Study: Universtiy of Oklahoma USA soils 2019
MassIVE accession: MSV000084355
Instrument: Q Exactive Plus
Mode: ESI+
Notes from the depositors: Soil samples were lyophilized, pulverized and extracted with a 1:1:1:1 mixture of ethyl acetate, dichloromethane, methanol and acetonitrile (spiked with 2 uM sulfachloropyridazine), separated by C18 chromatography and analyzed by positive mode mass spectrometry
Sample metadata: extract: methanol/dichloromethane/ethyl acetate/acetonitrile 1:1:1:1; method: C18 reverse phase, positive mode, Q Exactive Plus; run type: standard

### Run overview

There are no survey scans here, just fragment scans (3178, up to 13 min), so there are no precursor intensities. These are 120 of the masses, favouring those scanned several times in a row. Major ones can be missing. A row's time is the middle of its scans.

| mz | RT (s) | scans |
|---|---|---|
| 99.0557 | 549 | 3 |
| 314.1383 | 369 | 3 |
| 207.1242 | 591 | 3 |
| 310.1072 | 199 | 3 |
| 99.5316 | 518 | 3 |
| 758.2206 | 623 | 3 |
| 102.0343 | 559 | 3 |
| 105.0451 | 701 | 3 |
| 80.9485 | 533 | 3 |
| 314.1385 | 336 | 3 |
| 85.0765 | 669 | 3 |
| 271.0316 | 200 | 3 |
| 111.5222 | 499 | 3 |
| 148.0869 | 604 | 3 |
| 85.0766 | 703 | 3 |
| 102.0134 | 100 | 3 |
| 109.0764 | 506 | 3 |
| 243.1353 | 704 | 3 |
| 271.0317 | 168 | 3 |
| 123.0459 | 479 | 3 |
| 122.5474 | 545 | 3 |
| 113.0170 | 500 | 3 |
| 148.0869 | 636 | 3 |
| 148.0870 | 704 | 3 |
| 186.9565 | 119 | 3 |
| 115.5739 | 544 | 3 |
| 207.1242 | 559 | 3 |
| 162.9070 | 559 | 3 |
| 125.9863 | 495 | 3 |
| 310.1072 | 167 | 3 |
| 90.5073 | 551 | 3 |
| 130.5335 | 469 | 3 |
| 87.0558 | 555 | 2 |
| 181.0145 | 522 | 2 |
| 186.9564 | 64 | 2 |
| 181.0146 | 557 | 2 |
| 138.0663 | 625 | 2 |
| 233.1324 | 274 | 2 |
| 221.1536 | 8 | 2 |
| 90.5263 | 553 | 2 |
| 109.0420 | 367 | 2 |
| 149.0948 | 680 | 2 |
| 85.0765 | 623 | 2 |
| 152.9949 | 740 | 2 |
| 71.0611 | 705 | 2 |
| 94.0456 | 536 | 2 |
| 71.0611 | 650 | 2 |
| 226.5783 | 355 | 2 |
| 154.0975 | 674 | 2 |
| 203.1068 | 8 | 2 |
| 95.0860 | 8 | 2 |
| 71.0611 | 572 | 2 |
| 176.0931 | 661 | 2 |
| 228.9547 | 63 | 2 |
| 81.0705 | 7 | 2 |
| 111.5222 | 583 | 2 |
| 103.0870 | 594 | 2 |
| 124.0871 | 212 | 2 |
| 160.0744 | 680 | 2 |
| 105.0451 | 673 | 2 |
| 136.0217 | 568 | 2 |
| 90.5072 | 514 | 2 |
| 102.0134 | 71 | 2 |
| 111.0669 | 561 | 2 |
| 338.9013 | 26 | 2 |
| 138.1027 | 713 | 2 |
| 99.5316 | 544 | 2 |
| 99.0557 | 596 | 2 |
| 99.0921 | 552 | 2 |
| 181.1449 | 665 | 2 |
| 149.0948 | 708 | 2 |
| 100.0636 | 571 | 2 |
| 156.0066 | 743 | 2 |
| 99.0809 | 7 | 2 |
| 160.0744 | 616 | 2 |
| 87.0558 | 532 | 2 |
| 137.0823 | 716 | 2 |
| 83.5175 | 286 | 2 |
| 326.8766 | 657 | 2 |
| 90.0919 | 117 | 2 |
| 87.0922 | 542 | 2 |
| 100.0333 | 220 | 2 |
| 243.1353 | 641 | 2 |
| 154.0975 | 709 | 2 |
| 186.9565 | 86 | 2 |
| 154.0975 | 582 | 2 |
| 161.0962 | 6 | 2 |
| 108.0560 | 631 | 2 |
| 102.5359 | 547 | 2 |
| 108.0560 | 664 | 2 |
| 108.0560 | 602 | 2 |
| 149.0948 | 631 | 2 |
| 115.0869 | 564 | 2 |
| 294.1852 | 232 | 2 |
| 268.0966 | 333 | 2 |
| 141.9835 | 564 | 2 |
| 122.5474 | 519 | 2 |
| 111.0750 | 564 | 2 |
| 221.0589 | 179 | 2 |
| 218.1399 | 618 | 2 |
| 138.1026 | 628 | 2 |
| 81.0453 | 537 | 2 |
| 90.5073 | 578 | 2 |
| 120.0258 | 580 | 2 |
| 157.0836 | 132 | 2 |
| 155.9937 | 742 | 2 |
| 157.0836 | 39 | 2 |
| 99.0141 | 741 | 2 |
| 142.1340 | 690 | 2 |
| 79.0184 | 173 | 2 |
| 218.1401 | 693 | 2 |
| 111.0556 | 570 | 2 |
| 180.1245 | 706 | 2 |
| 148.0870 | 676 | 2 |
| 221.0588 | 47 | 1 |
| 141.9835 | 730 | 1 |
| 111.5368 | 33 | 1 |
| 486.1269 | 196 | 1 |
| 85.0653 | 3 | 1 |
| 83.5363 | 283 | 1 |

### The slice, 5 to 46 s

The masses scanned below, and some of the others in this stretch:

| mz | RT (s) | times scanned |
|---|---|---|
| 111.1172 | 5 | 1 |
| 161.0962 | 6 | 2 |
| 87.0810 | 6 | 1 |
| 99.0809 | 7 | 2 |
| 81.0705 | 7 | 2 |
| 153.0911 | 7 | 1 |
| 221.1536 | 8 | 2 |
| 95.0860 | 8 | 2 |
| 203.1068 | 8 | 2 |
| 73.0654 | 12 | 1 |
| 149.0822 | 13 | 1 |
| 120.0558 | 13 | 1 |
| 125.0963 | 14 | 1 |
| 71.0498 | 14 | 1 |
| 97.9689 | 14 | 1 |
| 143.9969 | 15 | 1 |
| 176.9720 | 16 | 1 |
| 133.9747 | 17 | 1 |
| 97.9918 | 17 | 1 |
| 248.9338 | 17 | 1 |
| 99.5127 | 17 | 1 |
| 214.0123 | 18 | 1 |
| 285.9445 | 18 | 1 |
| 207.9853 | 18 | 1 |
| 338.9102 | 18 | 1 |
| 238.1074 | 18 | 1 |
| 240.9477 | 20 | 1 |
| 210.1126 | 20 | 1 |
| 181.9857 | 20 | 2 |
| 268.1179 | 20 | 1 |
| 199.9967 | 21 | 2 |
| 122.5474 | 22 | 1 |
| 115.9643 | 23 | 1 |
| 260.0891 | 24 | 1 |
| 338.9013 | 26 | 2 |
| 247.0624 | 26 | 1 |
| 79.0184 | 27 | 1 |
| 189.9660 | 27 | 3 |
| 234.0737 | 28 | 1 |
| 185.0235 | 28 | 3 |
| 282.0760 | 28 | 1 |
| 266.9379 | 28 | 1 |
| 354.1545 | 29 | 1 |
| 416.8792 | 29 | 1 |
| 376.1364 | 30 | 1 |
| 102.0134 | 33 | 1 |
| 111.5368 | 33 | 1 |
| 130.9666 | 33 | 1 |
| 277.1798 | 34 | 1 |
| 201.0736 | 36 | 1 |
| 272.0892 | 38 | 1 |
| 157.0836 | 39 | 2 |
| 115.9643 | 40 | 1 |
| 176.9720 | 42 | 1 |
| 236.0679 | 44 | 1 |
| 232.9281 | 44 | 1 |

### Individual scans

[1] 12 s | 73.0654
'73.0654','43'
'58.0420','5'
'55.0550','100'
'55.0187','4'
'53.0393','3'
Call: Best ion formula, uncertain: C4H9O+.
Fragment ions: 55.0550 = C4H7+ | 73.0654 = C4H9O+ precursor
Structure candidates for C4H8O [M+H]+, most likely first: 2-methylpropanal, CC(C)C=O: 18% | Butanone, CCC(C)=O: 14% | Butanal, CCCC=O: 6% | not listed: 62%

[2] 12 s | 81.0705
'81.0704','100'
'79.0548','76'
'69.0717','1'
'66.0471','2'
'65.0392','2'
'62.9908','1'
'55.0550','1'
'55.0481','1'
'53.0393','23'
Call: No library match. Candidate ion formulas, none certain: C6H9+ 0.60. Precursor loses C2H4 to 53.0393. Small ions: 79.0548 C6H7+, 53.0393 C4H5+.

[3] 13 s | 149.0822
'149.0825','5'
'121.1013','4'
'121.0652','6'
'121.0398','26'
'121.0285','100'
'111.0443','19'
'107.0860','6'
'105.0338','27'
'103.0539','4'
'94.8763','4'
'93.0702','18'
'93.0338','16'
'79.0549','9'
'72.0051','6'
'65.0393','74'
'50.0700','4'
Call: Ion formula C7H9N4+; adduct and structure open. A better scan would help confirm this.

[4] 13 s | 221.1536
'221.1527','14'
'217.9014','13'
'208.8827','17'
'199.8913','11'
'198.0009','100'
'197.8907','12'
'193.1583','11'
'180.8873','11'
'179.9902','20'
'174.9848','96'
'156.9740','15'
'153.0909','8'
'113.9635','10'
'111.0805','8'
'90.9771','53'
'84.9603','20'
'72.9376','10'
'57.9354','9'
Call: Ion formula C14H21O2+; adduct and structure open. A better scan would help confirm this. Some main peaks are unassigned, so the spectrum may be mixed.

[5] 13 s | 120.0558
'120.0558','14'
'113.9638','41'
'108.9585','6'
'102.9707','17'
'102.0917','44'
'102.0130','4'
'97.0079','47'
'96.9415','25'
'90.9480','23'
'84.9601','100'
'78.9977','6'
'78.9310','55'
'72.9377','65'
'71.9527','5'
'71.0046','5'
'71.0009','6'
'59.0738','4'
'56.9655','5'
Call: Ion formula C6H6N3+; adduct and structure open. A better scan would help confirm this. Some main peaks are unassigned, so the spectrum may be mixed.

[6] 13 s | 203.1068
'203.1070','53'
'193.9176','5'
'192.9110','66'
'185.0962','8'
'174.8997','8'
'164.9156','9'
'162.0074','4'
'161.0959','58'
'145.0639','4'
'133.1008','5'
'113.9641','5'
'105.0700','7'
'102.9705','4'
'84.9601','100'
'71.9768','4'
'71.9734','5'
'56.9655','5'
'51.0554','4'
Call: Best ion formula, uncertain: C13H15O2+. A better scan would help confirm this. Some main peaks are unassigned, so the spectrum may be mixed.

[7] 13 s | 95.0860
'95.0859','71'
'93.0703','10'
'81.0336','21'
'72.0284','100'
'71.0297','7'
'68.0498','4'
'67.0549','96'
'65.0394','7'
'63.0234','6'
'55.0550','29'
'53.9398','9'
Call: Best ion formula, uncertain: C7H11+.

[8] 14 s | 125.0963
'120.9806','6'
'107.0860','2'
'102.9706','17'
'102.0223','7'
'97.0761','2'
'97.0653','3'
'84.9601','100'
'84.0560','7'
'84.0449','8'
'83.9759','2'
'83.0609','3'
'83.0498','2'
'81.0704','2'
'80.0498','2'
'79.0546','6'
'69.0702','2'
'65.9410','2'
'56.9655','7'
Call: Best ion formula, uncertain: C8H13O+. A better scan would help confirm this. Some main peaks are unassigned, so the spectrum may be mixed.

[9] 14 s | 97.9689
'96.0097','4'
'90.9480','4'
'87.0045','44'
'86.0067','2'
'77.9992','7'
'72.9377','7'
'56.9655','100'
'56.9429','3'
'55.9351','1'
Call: Reads as inorganic or metal-containing ion.

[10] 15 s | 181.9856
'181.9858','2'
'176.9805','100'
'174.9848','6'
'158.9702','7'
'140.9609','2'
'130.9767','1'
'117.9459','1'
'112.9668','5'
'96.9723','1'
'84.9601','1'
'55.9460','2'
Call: Reads as inorganic or metal-containing ion.

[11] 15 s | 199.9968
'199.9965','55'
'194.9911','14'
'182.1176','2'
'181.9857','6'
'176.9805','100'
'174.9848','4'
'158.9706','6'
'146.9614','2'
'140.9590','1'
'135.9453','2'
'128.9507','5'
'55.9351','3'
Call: Reads as inorganic or metal-containing ion.

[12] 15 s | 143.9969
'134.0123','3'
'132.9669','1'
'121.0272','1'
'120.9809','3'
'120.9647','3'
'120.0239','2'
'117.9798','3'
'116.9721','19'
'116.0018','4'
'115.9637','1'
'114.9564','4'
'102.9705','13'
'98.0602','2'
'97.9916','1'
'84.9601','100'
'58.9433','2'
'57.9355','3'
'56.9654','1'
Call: Reads as inorganic or metal-containing ion.

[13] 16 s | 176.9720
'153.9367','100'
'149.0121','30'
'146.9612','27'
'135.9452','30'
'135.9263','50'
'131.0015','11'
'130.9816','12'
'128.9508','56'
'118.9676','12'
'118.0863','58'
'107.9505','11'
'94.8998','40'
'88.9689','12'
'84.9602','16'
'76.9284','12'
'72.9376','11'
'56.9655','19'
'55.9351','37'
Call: Reads as inorganic or metal-containing ion.

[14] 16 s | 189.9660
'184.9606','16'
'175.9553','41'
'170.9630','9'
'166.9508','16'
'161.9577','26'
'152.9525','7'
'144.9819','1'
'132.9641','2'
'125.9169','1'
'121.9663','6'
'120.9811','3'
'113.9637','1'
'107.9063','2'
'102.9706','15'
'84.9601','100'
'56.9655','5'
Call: Reads as inorganic or metal-containing ion.

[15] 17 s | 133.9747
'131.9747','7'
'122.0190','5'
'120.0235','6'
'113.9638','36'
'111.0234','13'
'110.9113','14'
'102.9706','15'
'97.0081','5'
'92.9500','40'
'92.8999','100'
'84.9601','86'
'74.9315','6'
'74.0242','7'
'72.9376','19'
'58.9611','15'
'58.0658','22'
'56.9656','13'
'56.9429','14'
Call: Reads as inorganic or metal-containing ion.

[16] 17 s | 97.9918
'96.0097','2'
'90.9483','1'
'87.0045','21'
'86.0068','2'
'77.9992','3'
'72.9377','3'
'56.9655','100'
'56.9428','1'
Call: Reads as inorganic or metal-containing ion. A better scan would help confirm this.

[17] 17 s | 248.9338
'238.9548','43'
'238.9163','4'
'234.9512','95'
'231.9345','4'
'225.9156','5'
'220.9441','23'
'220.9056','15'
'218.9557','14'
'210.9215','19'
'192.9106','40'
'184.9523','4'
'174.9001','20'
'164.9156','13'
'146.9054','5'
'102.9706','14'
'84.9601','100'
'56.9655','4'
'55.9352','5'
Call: Reads as inorganic or metal-containing ion.

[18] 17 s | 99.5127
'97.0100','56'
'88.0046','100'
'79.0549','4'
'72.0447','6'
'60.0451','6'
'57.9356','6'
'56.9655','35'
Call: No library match. No confident formula.

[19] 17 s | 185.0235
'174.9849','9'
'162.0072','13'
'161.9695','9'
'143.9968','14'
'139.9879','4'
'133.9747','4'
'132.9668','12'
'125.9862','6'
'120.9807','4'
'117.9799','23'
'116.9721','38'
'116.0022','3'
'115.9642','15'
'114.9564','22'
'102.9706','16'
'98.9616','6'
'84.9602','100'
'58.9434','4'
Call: Reads as inorganic or metal-containing ion.

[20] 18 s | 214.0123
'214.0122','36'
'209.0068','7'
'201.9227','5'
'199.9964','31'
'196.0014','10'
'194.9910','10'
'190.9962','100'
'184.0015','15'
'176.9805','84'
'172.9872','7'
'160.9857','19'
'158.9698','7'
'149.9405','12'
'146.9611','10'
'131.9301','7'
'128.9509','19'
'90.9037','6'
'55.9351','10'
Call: Reads as inorganic or metal-containing ion.

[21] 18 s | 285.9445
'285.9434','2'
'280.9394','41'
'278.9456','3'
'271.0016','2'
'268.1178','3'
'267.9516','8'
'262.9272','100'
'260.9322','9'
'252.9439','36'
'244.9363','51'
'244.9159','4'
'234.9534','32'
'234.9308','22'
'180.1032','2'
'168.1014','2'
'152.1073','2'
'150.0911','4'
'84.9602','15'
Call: Reads as inorganic or metal-containing ion.

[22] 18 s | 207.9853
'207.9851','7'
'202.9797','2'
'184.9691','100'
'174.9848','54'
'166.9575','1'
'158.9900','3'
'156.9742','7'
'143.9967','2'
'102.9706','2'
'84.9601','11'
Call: Reads as inorganic or metal-containing ion.

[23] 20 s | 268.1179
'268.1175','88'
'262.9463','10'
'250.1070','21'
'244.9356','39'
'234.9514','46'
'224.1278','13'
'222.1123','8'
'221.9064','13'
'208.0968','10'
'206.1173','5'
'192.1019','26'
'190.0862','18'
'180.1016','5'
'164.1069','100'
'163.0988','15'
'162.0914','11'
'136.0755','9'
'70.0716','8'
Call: C13H18NO5+; most likely C13H17NO5 as [M+H]+. No structure assigned.
Fragment ions: 136.0755 = C8H10NO+ | 162.0914 = C10H12NO+ | 163.0988 = C10H13NO+• | 164.1069 = C10H14NO+ | 180.1016 = C10H14NO2+ | 190.0862 = C11H12NO2+ | 192.1019 = C11H14NO2+ | 206.1173 = C12H16NO2+ | 208.0968 = C11H14NO3+ | 222.1123 = C12H16NO3+ | 224.1278 = C12H18NO3+ | 250.1070 = C13H16NO4+ | 268.1175 = C13H18NO5+ precursor

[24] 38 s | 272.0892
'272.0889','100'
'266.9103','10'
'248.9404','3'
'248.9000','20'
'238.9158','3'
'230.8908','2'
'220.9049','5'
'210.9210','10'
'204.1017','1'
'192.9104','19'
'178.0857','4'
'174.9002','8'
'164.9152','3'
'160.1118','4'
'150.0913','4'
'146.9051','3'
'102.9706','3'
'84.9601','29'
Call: Reads as inorganic or metal-containing ion.

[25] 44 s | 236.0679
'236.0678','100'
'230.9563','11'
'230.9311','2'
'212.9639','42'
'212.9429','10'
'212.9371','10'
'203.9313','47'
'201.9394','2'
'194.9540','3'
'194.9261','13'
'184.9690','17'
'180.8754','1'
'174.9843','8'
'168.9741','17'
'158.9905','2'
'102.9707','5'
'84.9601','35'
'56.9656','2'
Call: Best ion formula, uncertain: C13H11NNaO2+. This ion alone may not settle the call. Some main peaks are unassigned, so the spectrum may be mixed.

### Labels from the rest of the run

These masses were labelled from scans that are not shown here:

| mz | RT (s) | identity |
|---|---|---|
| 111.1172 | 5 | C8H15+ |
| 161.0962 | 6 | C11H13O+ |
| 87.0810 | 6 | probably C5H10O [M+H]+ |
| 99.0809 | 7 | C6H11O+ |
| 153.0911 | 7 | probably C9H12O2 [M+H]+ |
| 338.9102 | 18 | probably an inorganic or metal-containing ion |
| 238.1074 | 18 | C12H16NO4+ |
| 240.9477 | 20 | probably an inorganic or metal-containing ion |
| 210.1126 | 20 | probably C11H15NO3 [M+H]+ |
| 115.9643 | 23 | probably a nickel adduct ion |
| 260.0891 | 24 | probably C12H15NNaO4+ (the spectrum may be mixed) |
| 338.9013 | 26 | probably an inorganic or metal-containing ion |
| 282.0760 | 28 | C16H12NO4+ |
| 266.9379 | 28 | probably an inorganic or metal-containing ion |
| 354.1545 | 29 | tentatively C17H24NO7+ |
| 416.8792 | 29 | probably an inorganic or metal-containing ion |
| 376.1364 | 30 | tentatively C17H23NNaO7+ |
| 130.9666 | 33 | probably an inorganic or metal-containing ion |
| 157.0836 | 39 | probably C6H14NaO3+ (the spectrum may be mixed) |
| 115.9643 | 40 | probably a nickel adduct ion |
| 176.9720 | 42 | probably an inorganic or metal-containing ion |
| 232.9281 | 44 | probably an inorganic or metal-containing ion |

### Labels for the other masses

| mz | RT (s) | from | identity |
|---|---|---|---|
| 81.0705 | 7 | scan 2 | unknown |
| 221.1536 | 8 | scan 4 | probably C14H21O2+ (the spectrum may be mixed) |
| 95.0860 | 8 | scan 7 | tentatively C7H11+ |
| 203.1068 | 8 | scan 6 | tentatively C13H15O2+ (the spectrum may be mixed) |
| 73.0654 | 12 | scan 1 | tentatively C4H9O+ |
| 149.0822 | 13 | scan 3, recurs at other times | probably C7H9N4+ (perhaps background, or a peak's tail) |
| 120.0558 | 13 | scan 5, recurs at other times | probably C6H6N3+ (the spectrum may be mixed) (perhaps background, or a peak's tail) |
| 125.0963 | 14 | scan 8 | tentatively C8H13O+ (the spectrum may be mixed) |
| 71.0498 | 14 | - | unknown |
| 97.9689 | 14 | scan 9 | probably an inorganic or metal-containing ion |
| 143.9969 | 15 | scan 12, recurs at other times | probably an inorganic or metal-containing ion (perhaps background, or a peak's tail) |
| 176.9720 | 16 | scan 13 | probably an inorganic or metal-containing ion |
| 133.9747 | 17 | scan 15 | probably an inorganic or metal-containing ion |
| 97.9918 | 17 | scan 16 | probably an inorganic or metal-containing ion |
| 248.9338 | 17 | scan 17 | probably an inorganic or metal-containing ion |
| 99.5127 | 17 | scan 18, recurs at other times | unknown (perhaps background, or a peak's tail) |
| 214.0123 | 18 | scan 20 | probably an inorganic or metal-containing ion |
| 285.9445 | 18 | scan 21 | probably an inorganic or metal-containing ion |
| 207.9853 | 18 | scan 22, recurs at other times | probably an inorganic or metal-containing ion (perhaps background, or a peak's tail) |
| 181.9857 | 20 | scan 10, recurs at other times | probably an inorganic or metal-containing ion (perhaps background, or a peak's tail) |
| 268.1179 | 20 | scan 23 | probably C13H17NO5 [M+H]+ |
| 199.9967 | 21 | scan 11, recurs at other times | probably an inorganic or metal-containing ion (perhaps background, or a peak's tail) |
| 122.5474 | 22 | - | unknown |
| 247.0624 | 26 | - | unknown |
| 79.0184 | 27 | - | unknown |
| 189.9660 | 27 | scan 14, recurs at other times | probably an inorganic or metal-containing ion (perhaps background, or a peak's tail) |
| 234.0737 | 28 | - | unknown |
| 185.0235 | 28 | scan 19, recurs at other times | probably an inorganic or metal-containing ion (perhaps background, or a peak's tail) |
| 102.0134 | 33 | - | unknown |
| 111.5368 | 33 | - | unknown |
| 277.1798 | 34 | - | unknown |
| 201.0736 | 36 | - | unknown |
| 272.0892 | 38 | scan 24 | probably an inorganic or metal-containing ion |
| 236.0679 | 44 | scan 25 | tentatively C13H11NNaO2+ (the spectrum may be mixed) |